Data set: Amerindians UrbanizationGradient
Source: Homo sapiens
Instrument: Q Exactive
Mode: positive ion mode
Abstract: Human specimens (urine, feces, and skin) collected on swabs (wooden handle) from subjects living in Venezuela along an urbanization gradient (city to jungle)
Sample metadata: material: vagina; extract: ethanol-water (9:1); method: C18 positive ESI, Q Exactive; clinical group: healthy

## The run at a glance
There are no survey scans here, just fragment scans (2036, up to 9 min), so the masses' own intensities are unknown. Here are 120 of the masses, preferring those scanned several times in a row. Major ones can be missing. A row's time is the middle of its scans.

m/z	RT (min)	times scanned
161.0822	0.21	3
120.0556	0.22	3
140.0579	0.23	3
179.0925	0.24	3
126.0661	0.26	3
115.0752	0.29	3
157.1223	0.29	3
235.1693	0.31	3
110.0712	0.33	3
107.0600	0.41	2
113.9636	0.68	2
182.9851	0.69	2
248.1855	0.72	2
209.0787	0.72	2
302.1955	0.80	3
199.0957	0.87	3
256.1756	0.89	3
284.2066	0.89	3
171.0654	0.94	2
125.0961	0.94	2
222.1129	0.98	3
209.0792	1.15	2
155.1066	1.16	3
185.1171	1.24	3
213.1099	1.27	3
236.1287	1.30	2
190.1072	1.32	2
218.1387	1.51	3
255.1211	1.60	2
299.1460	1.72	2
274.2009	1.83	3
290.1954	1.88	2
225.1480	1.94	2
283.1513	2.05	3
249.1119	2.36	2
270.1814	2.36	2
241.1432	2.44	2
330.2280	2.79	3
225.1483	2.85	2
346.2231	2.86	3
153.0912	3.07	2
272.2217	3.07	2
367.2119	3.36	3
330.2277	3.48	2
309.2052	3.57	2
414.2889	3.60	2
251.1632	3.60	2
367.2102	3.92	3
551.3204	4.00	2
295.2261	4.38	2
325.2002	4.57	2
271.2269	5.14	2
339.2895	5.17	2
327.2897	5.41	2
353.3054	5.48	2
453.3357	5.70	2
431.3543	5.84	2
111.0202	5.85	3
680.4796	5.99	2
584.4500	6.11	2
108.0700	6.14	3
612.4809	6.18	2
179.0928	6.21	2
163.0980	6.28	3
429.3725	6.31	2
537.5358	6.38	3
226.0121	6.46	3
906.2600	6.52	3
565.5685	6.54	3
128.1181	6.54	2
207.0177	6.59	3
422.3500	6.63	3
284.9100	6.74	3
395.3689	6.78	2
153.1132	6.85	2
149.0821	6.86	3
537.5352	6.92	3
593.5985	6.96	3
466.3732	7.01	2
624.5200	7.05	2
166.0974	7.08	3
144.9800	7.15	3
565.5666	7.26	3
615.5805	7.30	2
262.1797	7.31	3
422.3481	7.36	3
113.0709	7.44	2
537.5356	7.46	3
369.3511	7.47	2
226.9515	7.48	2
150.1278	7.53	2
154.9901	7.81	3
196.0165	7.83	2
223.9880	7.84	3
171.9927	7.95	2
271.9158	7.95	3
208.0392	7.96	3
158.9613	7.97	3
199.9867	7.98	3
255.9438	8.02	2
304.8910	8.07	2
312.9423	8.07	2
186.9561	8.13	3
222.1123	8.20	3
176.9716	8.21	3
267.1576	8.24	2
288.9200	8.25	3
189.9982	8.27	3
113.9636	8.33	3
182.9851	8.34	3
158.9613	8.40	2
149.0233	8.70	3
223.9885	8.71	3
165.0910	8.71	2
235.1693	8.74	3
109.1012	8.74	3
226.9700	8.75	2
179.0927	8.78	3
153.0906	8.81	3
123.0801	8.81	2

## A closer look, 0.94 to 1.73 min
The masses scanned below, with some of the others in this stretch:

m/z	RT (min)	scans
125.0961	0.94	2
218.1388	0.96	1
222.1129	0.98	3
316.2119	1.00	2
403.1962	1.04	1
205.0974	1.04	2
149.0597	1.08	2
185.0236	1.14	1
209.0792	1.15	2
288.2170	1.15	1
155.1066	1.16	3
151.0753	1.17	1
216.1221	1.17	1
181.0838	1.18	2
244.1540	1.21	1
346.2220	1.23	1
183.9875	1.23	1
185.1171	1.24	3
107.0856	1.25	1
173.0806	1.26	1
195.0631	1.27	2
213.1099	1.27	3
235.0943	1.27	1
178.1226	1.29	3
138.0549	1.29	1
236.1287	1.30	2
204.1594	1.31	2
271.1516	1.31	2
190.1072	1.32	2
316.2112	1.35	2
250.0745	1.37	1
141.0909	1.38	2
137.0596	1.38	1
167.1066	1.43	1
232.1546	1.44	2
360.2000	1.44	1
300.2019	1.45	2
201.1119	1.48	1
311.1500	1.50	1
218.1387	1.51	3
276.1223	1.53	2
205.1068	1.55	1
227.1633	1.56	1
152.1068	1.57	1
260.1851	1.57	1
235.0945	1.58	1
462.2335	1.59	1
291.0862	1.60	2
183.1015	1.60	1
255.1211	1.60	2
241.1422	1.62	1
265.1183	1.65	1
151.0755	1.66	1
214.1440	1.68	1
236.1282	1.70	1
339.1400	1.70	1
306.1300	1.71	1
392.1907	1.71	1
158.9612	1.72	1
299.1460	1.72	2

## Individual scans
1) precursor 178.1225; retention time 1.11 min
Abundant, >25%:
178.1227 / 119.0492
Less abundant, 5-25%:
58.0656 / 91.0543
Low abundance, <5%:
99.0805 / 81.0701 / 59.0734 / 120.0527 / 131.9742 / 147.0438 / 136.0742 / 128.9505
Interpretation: The ion is C11H16NO+.
Peak formulas, by exact mass: 58.0656 C3H8N+ loss of C8H8O; 91.0543 C7H7+ loss of C4H9NO; 99.0805 C6H11O+ loss of C5H5N; 119.0492 C8H7O+ loss of C3H9N; 178.1227 precursor
Possible structures for C11H16NO [M]+ (probability): (3-formylphenyl)methyl-trimethylazanium, C[N+](C)(C)Cc1cccc(C=O)c1, p=0.15; (2-formylphenyl)methyl-trimethylazanium, C[N+](C)(C)Cc1ccccc1C=O, p=0.15; trimethyl(phenacyl)azanium, C[N+](C)(C)CC(=O)c1ccccc1, p=0.15; (4-formylphenyl)methyl-trimethylazanium, C[N+](C)(C)Cc1ccc(C=O)cc1, p=0.04; other, p=0.51

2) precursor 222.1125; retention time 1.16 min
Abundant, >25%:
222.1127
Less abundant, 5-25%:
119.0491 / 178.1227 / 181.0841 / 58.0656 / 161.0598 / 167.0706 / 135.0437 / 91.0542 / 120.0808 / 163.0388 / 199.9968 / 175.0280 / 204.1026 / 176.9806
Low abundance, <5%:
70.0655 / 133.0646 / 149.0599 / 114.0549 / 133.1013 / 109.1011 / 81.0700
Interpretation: The ion is C12H16NO3+.
Peak formulas, by exact mass: 58.0656 C3H8N+ loss of C9H8O3; 70.0655 C4H8N+ loss of C8H8O3; 81.0700 C6H9+ loss of C6H7NO3; 91.0542 C7H7+ loss of C5H9NO3; 109.1011 C8H13+ loss of C4H3NO3; 114.0549 C5H8NO2+ loss of C7H8O; 119.0491 C8H7O+ loss of C4H9NO2; 120.0808 C8H10N+ loss of C4H6O3; 133.0646 C9H9O+ loss of C3H7NO2; 135.0437 C8H7O2+ loss of C4H9NO; 149.0599 C9H9O2+ loss of C3H7NO; 161.0598 C10H9O2+ loss of C2H7NO; 163.0388 C9H7O3+ loss of C3H9N; 167.0706 C9H11O3+ loss of C3H5N; 178.1227 C11H16NO+ loss of CO2; 204.1026 C12H14NO2+ loss of H2O; 222.1127 precursor

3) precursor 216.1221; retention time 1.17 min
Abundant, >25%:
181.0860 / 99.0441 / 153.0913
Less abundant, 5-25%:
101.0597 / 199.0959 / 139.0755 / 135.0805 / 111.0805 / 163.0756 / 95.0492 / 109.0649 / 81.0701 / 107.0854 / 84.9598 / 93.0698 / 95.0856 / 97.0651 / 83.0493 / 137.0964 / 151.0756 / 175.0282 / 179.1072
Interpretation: Ion C10H18NO4+, likely [M+NH4]+ of C10H14O4; structure open.
Peak formulas, by exact mass: 81.0701 C6H9+ loss of C4H9NO4; 83.0493 C5H7O+ loss of C5H11NO3; 93.0698 C7H9+ loss of C3H9NO4; 95.0492 C6H7O+ loss of C4H11NO3; 95.0856 C7H11+ loss of C3H7NO4; 97.0651 C6H9O+ loss of C4H9NO3; 99.0441 C5H7O2+ loss of C5H11NO2; 101.0597 C5H9O2+ loss of C5H9NO2; 107.0854 C8H11+ loss of C2H7NO4; 109.0649 C7H9O+ loss of C3H9NO3; 111.0805 C7H11O+ loss of C3H7NO3; 135.0805 C9H11O+; 137.0964 C9H13O+ loss of CH5NO3; 139.0755 C8H11O2+ loss of C2H7NO2; 151.0756 C9H11O2+; 153.0913 C9H13O2+ loss of CH5NO2; 163.0756 C10H11O2+ loss of 2 H2O + NH3; 181.0860 C10H13O3+ loss of H2O + NH3; 199.0959 C10H15O4+ loss of NH3
Possible structures for C10H14O4 [M+NH4]+ (probability): 1-(2-methyl-5-oxooxolan-2-yl)pentane-1,4-dione, CC(=O)CCC(=O)C1(C)CCC(=O)O1, p=0.23; CC1C2OC3(C)CC(=O)C1CC3(O)O2, p=0.03; other, p=0.74

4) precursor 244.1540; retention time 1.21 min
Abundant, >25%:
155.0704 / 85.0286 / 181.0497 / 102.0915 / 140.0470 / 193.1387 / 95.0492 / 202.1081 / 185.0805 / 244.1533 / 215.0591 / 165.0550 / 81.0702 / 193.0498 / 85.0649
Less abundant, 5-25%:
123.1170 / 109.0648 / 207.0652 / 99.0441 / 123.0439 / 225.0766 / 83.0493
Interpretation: The ion is C12H22NO4+.
Peak formulas, by exact mass: 81.0702 C6H9+ loss of C6H13NO4; 83.0493 C5H7O+ loss of C7H15NO3; 85.0286 C4H5O2+ loss of C8H17NO2; 85.0649 C5H9O+ loss of C7H13NO3; 95.0492 C6H7O+ loss of C6H15NO3; 99.0441 C5H7O2+ loss of C7H15NO2; 109.0648 C7H9O+ loss of C5H13NO3; 123.0439 C7H7O2+; 123.1170 C9H15+ loss of C3H7NO4; 140.0470 C7H8O3+•; 155.0704 C8H11O3+ loss of C4H11NO; 185.0805 C9H13O4+ loss of C3H9N; 202.1081 C9H16NO4+ loss of C3H6; 244.1533 precursor

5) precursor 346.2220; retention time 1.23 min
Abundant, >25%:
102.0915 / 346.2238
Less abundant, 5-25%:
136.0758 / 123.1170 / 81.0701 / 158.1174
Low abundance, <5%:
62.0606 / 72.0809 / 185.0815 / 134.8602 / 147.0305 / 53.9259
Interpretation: Ion C17H32NO6+, likely [M+H]+ of C17H31NO6; structure open.
Peak formulas, by exact mass: 62.0606 C2H8NO+; 81.0701 C6H9+; 102.0915 C5H12NO+; 123.1170 C9H15+; 136.0758 C8H10NO+; 158.1174 C8H16NO2+ loss of C9H16O4; 346.2238 precursor
Possible structures for C17H31NO6 [M+H]+ (probability): CC1(C)CC(OC(=O)CCC(=O)OCCO)CC(C)(C)N1CCO (in silico), p=0.16; CC1(C)CC(OCCOC(=O)CCC(=O)O)CC(C)(C)N1CCO (in silico), p=0.05; other, p=0.79

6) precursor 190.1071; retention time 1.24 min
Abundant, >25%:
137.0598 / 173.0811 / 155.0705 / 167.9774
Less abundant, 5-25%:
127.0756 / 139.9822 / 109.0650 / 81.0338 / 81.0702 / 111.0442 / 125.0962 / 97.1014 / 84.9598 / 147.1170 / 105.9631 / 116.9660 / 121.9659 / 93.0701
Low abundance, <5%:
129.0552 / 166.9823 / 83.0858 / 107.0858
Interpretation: Ion C8H16NO4+, likely [M+NH4]+ of C8H12O4; structure open.
Peak formulas, by exact mass: 81.0338 C5H5O+; 81.0702 C6H9+ loss of C2H7NO4; 83.0858 C6H11+ loss of C2H5NO4; 93.0701 C7H9+; 97.1014 C7H13+ loss of CH3NO4; 109.0650 C7H9O+; 111.0442 C6H7O2+; 127.0756 C7H11O2+ loss of CH5NO2; 129.0552 C6H9O3+ loss of C2H7NO; 137.0598 C8H9O2+ loss of 2 H2O + NH3; 155.0705 C8H11O3+ loss of H2O + NH3; 173.0811 C8H13O4+ loss of NH3

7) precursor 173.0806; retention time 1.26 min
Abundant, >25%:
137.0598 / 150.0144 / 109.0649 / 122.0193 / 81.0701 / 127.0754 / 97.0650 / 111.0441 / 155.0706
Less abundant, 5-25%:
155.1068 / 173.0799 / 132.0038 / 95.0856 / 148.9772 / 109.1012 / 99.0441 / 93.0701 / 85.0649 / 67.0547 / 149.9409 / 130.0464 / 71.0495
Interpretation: Comes out with scan 6, and the two masses fit one molecule, C8H12O4, as [M+NH4]+ there and [M+H]+ here. That would make the ion C8H13O4+.
Peak formulas, by exact mass: 67.0547 C5H7+ loss of C3H6O4; 71.0495 C4H7O+ loss of C4H6O3; 81.0701 C6H9+ loss of C2H4O4; 85.0649 C5H9O+ loss of C3H4O3; 93.0701 C7H9+ loss of CH4O4; 95.0856 C7H11+ loss of CH2O4; 97.0650 C6H9O+ loss of C2H4O3; 99.0441 C5H7O2+ loss of C3H6O2; 109.0649 C7H9O+ loss of CH2O2 + H2O; 111.0441 C6H7O2+ loss of C2H6O2; 127.0754 C7H11O2+ loss of CH2O2; 137.0598 C8H9O2+ loss of 2 H2O; 155.0706 C8H11O3+ loss of H2O; 173.0799 precursor

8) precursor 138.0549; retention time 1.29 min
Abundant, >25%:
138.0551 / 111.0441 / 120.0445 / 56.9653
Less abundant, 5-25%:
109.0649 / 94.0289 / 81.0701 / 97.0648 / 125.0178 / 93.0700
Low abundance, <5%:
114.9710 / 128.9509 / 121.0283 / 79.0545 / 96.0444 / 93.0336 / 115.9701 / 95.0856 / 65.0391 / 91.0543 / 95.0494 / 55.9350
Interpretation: The ion is C7H8NO2+.
Peak formulas, by exact mass: 65.0391 C5H5+ loss of C2H3NO2; 79.0545 C6H7+ loss of CHNO2; 93.0336 C6H5O+ loss of CH3NO; 94.0289 C5H4NO+ loss of C2H4O; 95.0494 C6H7O+ loss of HNCO; 96.0444 C5H6NO+ loss of C2H2O; 111.0441 C6H7O2+ loss of HCN; 120.0445 C7H6NO+ loss of H2O; 121.0283 C7H5O2+ loss of NH3; 138.0551 precursor

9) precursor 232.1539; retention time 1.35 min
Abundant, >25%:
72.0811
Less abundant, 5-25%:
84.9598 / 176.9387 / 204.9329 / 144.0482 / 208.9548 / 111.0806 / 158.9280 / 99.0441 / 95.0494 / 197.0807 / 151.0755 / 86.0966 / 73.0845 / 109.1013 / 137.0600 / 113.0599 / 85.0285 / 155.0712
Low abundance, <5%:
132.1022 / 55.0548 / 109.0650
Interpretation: The ion is C11H22NO4+.
Peak formulas, by exact mass: 72.0811 C4H10N+ loss of C7H12O4; 85.0285 C4H5O2+ loss of C7H17NO2; 86.0966 C5H12N+ loss of C6H10O4; 95.0494 C6H7O+; 99.0441 C5H7O2+ loss of C6H15NO2; 109.1013 C8H13+ loss of C3H9NO4; 111.0806 C7H11O+ loss of C4H11NO3; 113.0599 C6H9O2+ loss of C5H13NO2; 132.1022 C6H14NO2+ loss of C5H8O2; 137.0600 C8H9O2+; 151.0755 C9H11O2+; 155.0712 C8H11O3+

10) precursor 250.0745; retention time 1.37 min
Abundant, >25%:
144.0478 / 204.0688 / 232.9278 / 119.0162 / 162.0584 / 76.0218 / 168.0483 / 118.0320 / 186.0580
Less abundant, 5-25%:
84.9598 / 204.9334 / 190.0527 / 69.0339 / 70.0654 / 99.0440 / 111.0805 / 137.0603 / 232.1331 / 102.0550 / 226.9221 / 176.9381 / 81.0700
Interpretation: Ion C9H16NO5S+, likely [M+H]+ of C9H15NO5S; structure open.
Peak formulas, by exact mass: 69.0339 C4H5O+ loss of C5H11NO4S; 70.0654 C4H8N+ loss of C5H8O5S; 76.0218 C2H6NS+ loss of C7H10O5; 81.0700 C6H9+ loss of C3H7NO5S; 99.0440 C5H7O2+ loss of C4H9NO3S; 102.0550 C4H8NO2+ loss of C5H8O3S; 111.0805 C7H11O+ loss of C2H5NO4S; 118.0320 C4H8NOS+ loss of C5H8O4; 119.0162 C4H7O2S+ loss of C5H9NO3; 137.0603 C8H9O2+; 144.0478 C6H10NOS+ loss of C3H6O4; 162.0584 C6H12NO2S+ loss of C3H4O3; 168.0483 C8H10NOS+; 186.0580 C8H12NO2S+ loss of CH2O2 + H2O; 190.0527 C7H12NO3S+ loss of C2H4O2; 204.0688 C8H14NO3S+ loss of CH2O2
Possible structures for C9H15NO5S [M+H]+ (probability): CC(=O)NC(CSCC(C)C(=O)O)C(=O)O, p=0.19; 3-[(2R)-2-acetamido-2-carboxyethyl]sulfanylbutanoic acid, CC(=O)NC(CSC(C)CC(=O)O)C(=O)O, p=0.12; other, p=0.69

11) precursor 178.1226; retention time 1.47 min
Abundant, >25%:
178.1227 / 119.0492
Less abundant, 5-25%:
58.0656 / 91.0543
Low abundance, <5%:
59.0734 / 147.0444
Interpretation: The ion is C11H16NO+.
Peak formulas, by exact mass: 58.0656 C3H8N+ loss of C8H8O; 91.0543 C7H7+ loss of C4H9NO; 119.0492 C8H7O+ loss of C3H9N; 178.1227 precursor
Possible structures for C11H16NO [M]+ (probability): (3-formylphenyl)methyl-trimethylazanium, C[N+](C)(C)Cc1cccc(C=O)c1, p=0.31; (2-formylphenyl)methyl-trimethylazanium, C[N+](C)(C)Cc1ccccc1C=O, p=0.27; trimethyl(phenacyl)azanium, C[N+](C)(C)CC(=O)c1ccccc1, p=0.16; (4-formylphenyl)methyl-trimethylazanium, C[N+](C)(C)Cc1ccc(C=O)cc1, p=0.04; other, p=0.22

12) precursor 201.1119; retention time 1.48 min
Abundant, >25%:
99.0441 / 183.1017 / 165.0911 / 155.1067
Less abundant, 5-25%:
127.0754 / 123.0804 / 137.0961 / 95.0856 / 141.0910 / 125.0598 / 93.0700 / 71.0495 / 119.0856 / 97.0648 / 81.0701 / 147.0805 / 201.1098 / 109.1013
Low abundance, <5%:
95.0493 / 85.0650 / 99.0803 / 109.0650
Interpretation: Ion C10H17O4+, likely [M+H]+ of C10H16O4; structure open.
Peak formulas, by exact mass: 71.0495 C4H7O+ loss of C6H10O3; 81.0701 C6H9+ loss of C4H8O4; 93.0700 C7H9+ loss of C3H8O4; 95.0493 C6H7O+ loss of C4H10O3; 95.0856 C7H11+ loss of C3H6O4; 97.0648 C6H9O+ loss of C4H8O3; 99.0441 C5H7O2+ loss of C5H10O2; 109.1013 C8H13+ loss of C2H4O4; 119.0856 C9H11+; 125.0598 C7H9O2+ loss of C3H8O2; 127.0754 C7H11O2+ loss of C3H6O2; 137.0961 C9H13O+ loss of CH2O2 + H2O; 141.0910 C8H13O2+ loss of C2H4O2; 147.0805 C10H11O+ loss of 3 H2O; 155.1067 C9H15O2+ loss of CH2O2; 165.0911 C10H13O2+ loss of 2 H2O; 183.1017 C10H15O3+ loss of H2O
Possible structures for C10H16O4 [M+H]+ (probability): 6,9-dioxo-decanoic acid, CC(=O)CCC(=O)CCCCC(=O)O, p=0.31; other, p=0.69

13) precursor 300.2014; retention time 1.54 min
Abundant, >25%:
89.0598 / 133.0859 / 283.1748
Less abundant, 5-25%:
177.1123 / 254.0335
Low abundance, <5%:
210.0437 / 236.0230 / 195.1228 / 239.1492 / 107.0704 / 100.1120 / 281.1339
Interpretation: [M+NH4]+ of C12H26O7: Hexaethylene glycol, OCCOCCOCCOCCOCCOCCO. Class: Organooxygen compounds.
Peak formulas, by exact mass: 89.0598 C4H9O2+ from *CCOCCO; 283.1748 C12H27O7+ loss of NH3
Possible structures for C12H26O7 [M+NH4]+ (probability): Hexaethylene glycol, OCCOCCOCCOCCOCCOCCO, p=0.94; other, p=0.06

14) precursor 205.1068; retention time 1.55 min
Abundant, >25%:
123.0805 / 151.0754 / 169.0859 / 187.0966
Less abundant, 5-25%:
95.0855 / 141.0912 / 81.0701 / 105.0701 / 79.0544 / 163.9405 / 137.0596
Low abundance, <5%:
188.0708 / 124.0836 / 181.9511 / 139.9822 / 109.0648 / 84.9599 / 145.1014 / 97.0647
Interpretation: Level 3: related to the [M+H]+ ion of Hydroxysebacic acid, O=C(O)CCCCCCC(O)CC(=O)O, with -CH2 (-14.0157 Da). Formula C9H16O5, [M+H]+. Treat the relationship as a lead only.
Peak formulas, by exact mass: 79.0544 C6H7+; 81.0701 C6H9+ loss of C3H8O5; 95.0855 C7H11+ loss of C2H6O5; 105.0701 C8H9+; 109.0648 C7H9O+; 141.0912 C8H13O2+ loss of CH2O2 + H2O; 151.0754 C9H11O2+ loss of 3 H2O; 169.0859 C9H13O3+ loss of 2 H2O; 187.0966 C9H15O4+ loss of H2O

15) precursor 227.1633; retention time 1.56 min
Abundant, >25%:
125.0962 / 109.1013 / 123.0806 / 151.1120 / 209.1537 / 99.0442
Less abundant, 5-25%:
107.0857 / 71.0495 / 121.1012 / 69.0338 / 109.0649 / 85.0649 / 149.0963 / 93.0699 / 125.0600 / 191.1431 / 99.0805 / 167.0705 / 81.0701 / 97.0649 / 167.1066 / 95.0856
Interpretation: Ion C13H23O3+, likely [M+H]+ of C13H22O3; structure open.
Peak formulas, by exact mass: 69.0338 C4H5O+ loss of C9H18O2; 71.0495 C4H7O+ loss of C9H16O2; 81.0701 C6H9+ loss of C7H14O3; 85.0649 C5H9O+ loss of C8H14O2; 93.0699 C7H9+ loss of C6H14O3; 95.0856 C7H11+ loss of C6H12O3; 97.0649 C6H9O+ loss of C7H14O2; 99.0442 C5H7O2+ loss of C8H16O; 99.0805 C6H11O+ loss of C7H12O2; 107.0857 C8H11+ loss of C5H12O3; 109.0649 C7H9O+ loss of C6H14O2; 109.1013 C8H13+ loss of C5H10O3; 125.0600 C7H9O2+ loss of C6H14O; 149.0963 C10H13O+; 151.1120 C10H15O+ loss of C3H8O2; 167.1066 C10H15O2+ loss of C3H8O; 191.1431 C13H19O+ loss of 2 H2O; 209.1537 C13H21O2+ loss of H2O

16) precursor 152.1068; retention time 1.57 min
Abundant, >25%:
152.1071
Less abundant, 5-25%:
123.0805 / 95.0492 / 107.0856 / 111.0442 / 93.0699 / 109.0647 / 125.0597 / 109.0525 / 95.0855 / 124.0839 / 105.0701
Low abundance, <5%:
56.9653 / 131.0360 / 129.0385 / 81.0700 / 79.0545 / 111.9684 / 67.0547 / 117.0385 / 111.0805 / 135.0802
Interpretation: Ion C9H14NO+, likely [M+H]+ of C9H13NO; structure open.
Peak formulas, by exact mass: 67.0547 C5H7+ loss of C4H7NO; 79.0545 C6H7+ loss of C3H7NO; 81.0700 C6H9+ loss of C3H5NO; 93.0699 C7H9+ loss of C2H5NO; 95.0492 C6H7O+ loss of C3H7N; 95.0855 C7H11+ loss of C2H3NO; 105.0701 C8H9+ loss of CH5NO; 107.0856 C8H11+ loss of CH3NO; 109.0525 C6H7NO+•; 109.0647 C7H9O+ loss of C2H5N; 111.0805 C7H11O+ loss of C2H3N; 135.0802 C9H11O+ loss of NH3; 152.1071 precursor

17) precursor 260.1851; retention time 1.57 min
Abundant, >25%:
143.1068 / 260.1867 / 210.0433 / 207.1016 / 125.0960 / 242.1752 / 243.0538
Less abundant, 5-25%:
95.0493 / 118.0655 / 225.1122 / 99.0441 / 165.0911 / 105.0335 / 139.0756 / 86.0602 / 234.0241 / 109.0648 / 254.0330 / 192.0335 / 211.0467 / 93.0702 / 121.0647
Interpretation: The ion is C13H26NO4+.
Peak formulas, by exact mass: 93.0702 C7H9+; 95.0493 C6H7O+; 99.0441 C5H7O2+ loss of C8H19NO2; 105.0335 C7H5O+; 109.0648 C7H9O+; 121.0647 C8H9O+; 139.0756 C8H11O2+; 143.1068 C8H15O2+ loss of C5H11NO2; 165.0911 C10H13O2+; 242.1752 C13H24NO3+ loss of H2O; 260.1867 precursor

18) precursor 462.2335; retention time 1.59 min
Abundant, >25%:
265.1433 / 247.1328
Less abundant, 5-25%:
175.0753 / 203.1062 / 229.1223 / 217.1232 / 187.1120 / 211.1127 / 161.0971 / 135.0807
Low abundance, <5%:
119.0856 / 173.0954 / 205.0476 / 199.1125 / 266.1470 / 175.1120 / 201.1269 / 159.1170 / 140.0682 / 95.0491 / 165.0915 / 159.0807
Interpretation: Ion C21H36NO10+, likely [M+NH4]+ of C21H32O10; structure open. Class: Prenol lipids.
Peak formulas, by exact mass: 119.0856 C9H11+; 135.0807 C9H11O+; 161.0971 C11H13O+; 173.0954 C12H13O+; 175.0753 C11H11O2+; 187.1120 C13H15O+; 199.1125 C14H15O+; 203.1062 C13H15O2+; 211.1127 C15H15O+; 217.1232 C14H17O2+; 229.1223 C15H17O2+; 247.1328 C15H19O3+; 265.1433 C15H21O4+ loss of C6H15NO6
Possible structures for C21H32O10 [M+NH4]+ (probability): dihydrophaseic acid 4-O-glucoside, CC(C=CC1(O)C2(C)COC1(C)CC(OC1OC(CO)C(O)C(O)C1O)C2)=CC(=O)O, p=0.27; CC1C2(OC3OC(CO)C(O)C(O)C3O)CC34CC(=O)OC3(CC(O)C4C)C1(C)CO2, p=0.05; other, p=0.68

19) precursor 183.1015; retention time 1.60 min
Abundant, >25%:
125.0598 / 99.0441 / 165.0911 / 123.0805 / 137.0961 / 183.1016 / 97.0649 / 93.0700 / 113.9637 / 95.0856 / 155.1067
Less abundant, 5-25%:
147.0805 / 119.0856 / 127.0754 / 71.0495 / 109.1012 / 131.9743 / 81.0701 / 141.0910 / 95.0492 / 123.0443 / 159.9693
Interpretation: The ion is C10H15O3+.
Peak formulas, by exact mass: 71.0495 C4H7O+ loss of C6H8O2; 81.0701 C6H9+ loss of C4H6O3; 93.0700 C7H9+ loss of C3H6O3; 95.0492 C6H7O+ loss of C4H8O2; 95.0856 C7H11+ loss of C3H4O3; 97.0649 C6H9O+ loss of C4H6O2; 99.0441 C5H7O2+ loss of C5H8O; 109.1012 C8H13+ loss of C2H2O3; 119.0856 C9H11+ loss of CH2O2 + H2O; 123.0443 C7H7O2+ loss of C3H8O; 125.0598 C7H9O2+ loss of C3H6O; 127.0754 C7H11O2+ loss of C3H4O; 137.0961 C9H13O+ loss of CH2O2; 141.0910 C8H13O2+ loss of C2H2O; 147.0805 C10H11O+ loss of 2 H2O; 155.1067 C9H15O2+ loss of CO; 165.0911 C10H13O2+ loss of H2O; 183.1016 precursor

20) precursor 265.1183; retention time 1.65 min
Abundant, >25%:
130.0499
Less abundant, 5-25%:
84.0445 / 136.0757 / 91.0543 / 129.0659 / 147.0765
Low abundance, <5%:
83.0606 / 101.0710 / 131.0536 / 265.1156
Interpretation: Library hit: Phenylacetylglutamine; C13H16N2O4; [M+H]+; C(=O)(Cc1ccccc1)NC(CCC(N)=O)C(=O)O.
Peak formulas, by exact mass: 83.0606 C4H7N2+ loss of C9H10O4; 84.0445 C4H6NO+ loss of C9H11NO3; 91.0543 C7H7+ benzyl/tropylium; 101.0710 C4H9N2O+ loss of C9H8O3; 129.0659 C5H9N2O2+ loss of C8H8O2; 130.0499 C5H8NO3+ from *C(CCC(N)=O)C(=O)O; 136.0757 C8H10NO+ from *NC(=O)Cc1ccccc1; 147.0765 C5H11N2O3+ from *NC(CCC(N)=O)C(=O)O; 265.1156 precursor

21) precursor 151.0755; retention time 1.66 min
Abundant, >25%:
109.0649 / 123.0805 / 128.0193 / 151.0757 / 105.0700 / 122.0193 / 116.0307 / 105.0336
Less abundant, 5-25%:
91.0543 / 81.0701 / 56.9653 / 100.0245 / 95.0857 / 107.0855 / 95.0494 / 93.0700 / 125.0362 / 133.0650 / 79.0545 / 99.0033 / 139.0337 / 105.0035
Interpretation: The ion is C9H11O2+. May be an in-source fragment.
Peak formulas, by exact mass: 79.0545 C6H7+ loss of C3H4O2; 81.0701 C6H9+ loss of C3H2O2; 91.0543 C7H7+ loss of C2H4O2; 93.0700 C7H9+ loss of C2H2O2; 95.0494 C6H7O+ loss of C3H4O; 95.0857 C7H11+ loss of C2O2; 105.0336 C7H5O+ loss of C2H6O; 105.0700 C8H9+ loss of CH2O2; 107.0855 C8H11+ loss of CO2; 109.0649 C7H9O+ loss of C2H2O; 133.0650 C9H9O+ loss of H2O; 151.0757 precursor

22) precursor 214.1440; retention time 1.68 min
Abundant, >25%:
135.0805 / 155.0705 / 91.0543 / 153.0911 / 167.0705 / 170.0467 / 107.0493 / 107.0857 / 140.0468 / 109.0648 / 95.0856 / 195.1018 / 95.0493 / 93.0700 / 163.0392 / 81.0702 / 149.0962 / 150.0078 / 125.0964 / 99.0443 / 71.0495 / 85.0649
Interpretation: Ion C11H20NO3+, likely [M+NH4]+ of C11H16O3; structure open.
Peak formulas, by exact mass: 71.0495 C4H7O+ loss of C7H13NO2; 81.0702 C6H9+ loss of C5H11NO3; 85.0649 C5H9O+ loss of C6H11NO2; 91.0543 C7H7+; 93.0700 C7H9+ loss of C4H11NO3; 95.0493 C6H7O+ loss of C5H13NO2; 95.0856 C7H11+ loss of C4H9NO3; 99.0443 C5H7O2+ loss of C6H13NO; 107.0493 C7H7O+; 107.0857 C8H11+ loss of C3H9NO3; 109.0648 C7H9O+ loss of C4H11NO2; 135.0805 C9H11O+; 140.0468 C7H8O3+•; 149.0962 C10H13O+; 153.0911 C9H13O2+ loss of C2H7NO; 155.0705 C8H11O3+ loss of C3H9N

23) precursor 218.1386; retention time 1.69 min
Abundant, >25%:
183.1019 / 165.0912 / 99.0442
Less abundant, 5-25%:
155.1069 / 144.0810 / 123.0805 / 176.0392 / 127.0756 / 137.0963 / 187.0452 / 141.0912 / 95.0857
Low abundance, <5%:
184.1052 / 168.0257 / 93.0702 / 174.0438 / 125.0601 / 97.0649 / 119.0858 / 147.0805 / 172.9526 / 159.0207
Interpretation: This mass peaks at the same time as that of scan 12, and together they fit one molecule, C10H16O4, as [M+H]+ there and [M+NH4]+ here. That would make the ion C10H20NO4+.
Peak formulas, by exact mass: 93.0702 C7H9+; 95.0857 C7H11+ loss of C3H9NO4; 97.0649 C6H9O+ loss of C4H11NO3; 99.0442 C5H7O2+ loss of C5H13NO2; 119.0858 C9H11+; 125.0601 C7H9O2+; 127.0756 C7H11O2+ loss of C3H9NO2; 137.0963 C9H13O+; 141.0912 C8H13O2+ loss of C2H7NO2; 155.1069 C9H15O2+ loss of CH5NO2; 165.0912 C10H13O2+ loss of 2 H2O + NH3; 183.1019 C10H15O3+ loss of H2O + NH3

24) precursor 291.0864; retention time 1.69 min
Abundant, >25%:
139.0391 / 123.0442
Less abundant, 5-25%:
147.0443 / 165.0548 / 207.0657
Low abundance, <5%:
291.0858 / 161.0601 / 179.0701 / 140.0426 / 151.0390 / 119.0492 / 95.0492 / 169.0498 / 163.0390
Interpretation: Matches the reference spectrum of epicatechin. Formula C15H14O6, ion [M+H]+, structure Oc1cc(O)c2c(c1)OC(c1ccc(O)c(O)c1)C(O)C2. The isomer 3`,4,4`,5,7-Pentahydroxyflavan (Oc1cc(O)c2c(c1)OC(c1ccc(O)c(O)c1)CC2O) fits about as well.
Peak formulas, by exact mass: 95.0492 C6H7O+ loss of C9H8O5; 119.0492 C8H7O+ loss of C7H8O5; 123.0442 C7H7O2+ loss of C8H8O4; 139.0391 C7H7O3+ loss of C8H8O3; 147.0443 C9H7O2+ loss of C6H8O4; 151.0390 C8H7O3+ loss of C7H8O3; 161.0601 C10H9O2+ loss of C5H6O4; 163.0390 C9H7O3+ loss of C6H8O3; 165.0548 C9H9O3+ loss of C6H6O3; 169.0498 C8H9O4+ loss of C7H6O2; 179.0701 C10H11O3+ loss of C5H4O3; 207.0657 C11H11O4+ loss of C4H4O2; 291.0858 precursor

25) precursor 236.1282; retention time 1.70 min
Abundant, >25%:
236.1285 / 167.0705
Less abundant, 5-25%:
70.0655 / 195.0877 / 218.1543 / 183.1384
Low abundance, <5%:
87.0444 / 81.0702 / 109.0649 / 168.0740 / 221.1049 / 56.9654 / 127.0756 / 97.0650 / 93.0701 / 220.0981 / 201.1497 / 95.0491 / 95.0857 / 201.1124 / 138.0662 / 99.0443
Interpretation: The ion is C13H18NO3+.
Peak formulas, by exact mass: 70.0655 C4H8N+ loss of C9H10O3; 81.0702 C6H9+ loss of C7H9NO3; 87.0444 C4H7O2+ loss of C9H11NO; 93.0701 C7H9+ loss of C6H9NO3; 95.0491 C6H7O+ loss of C7H11NO2; 97.0650 C6H9O+ loss of C7H9NO2; 109.0649 C7H9O+ loss of C6H9NO2; 127.0756 C7H11O2+ loss of C6H7NO; 167.0705 C9H11O3+ loss of C4H7N; 220.0981 C12H14NO3+ loss of CH4; 236.1285 precursor

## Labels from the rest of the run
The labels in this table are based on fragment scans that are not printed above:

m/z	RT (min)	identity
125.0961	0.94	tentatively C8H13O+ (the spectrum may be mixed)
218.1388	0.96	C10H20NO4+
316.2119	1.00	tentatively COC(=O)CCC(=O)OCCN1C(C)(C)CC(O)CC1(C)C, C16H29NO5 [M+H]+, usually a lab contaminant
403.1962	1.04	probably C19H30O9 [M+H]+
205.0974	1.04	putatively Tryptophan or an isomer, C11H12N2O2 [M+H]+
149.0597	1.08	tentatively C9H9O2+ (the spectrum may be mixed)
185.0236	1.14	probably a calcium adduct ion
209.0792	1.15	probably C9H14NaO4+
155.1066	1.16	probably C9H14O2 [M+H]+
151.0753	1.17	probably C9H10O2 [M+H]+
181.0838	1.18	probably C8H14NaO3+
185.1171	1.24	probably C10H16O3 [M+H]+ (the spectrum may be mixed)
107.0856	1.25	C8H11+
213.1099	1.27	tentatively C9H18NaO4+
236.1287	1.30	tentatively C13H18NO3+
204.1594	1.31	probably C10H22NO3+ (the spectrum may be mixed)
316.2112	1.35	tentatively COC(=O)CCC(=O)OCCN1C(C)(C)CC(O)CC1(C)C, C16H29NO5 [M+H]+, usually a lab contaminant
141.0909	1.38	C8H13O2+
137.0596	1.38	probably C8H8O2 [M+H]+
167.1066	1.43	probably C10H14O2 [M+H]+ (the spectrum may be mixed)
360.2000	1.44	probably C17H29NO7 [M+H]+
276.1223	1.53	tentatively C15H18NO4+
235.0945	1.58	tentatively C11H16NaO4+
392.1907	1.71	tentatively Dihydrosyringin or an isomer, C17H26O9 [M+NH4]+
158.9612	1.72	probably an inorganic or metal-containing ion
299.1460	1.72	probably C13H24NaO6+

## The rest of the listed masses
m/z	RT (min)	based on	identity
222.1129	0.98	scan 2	C12H16NO3+
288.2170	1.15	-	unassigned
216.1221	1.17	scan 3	probably C10H14O4 [M+NH4]+
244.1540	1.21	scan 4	C12H22NO4+
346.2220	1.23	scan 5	probably C17H31NO6 [M+H]+
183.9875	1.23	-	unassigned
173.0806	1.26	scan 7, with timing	probably [M+H]+ of the molecule that gives 190.1072 (C8H12O4)
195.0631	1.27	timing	probably [M+Na]+ of the molecule that gives 190.1072 (C8H12O4)
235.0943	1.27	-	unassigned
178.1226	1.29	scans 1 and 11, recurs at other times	C11H16NO+ (perhaps background, or a peak's tail)
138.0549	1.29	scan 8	C7H8NO2+
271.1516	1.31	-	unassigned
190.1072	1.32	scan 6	probably C8H12O4 [M+NH4]+
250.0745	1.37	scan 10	probably C9H15NO5S [M+H]+
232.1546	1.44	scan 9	C11H22NO4+
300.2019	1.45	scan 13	Hexaethylene glycol, C12H26O7 [M+NH4]+, usually a lab contaminant
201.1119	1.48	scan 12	probably C10H16O4 [M+H]+
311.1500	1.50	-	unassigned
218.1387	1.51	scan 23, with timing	probably [M+NH4]+ of the molecule that gives 201.1119 (C10H16O4)
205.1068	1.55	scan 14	probably C9H16O5 [M+H]+
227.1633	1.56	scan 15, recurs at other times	probably C13H22O3 [M+H]+ (perhaps background, or a peak's tail)
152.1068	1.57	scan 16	probably C9H13NO [M+H]+
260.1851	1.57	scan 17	C13H26NO4+
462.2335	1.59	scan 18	probably C21H32O10 [M+NH4]+
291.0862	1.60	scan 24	putatively epicatechin or an isomer, C15H14O6 [M+H]+
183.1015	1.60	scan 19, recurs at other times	C10H15O3+ (perhaps background, or a peak's tail)
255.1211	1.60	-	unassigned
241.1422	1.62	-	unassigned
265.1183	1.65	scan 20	putatively Phenylacetylglutamine, C13H16N2O4 [M+H]+
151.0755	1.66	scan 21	C9H11O2+
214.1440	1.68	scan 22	probably C11H16O3 [M+NH4]+
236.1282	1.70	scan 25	C13H18NO3+
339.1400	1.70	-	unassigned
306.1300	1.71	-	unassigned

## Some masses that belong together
- At 1.32 min, 3 masses probably come from one molecule, C8H12O4: 190.1072 [M+NH4]+, 173.0806 [M+H]+ and 195.0631 [M+Na]+.
- At 1.48 min, 2 masses probably come from one molecule, C10H16O4: 201.1119 [M+H]+ and 218.1387 [M+NH4]+.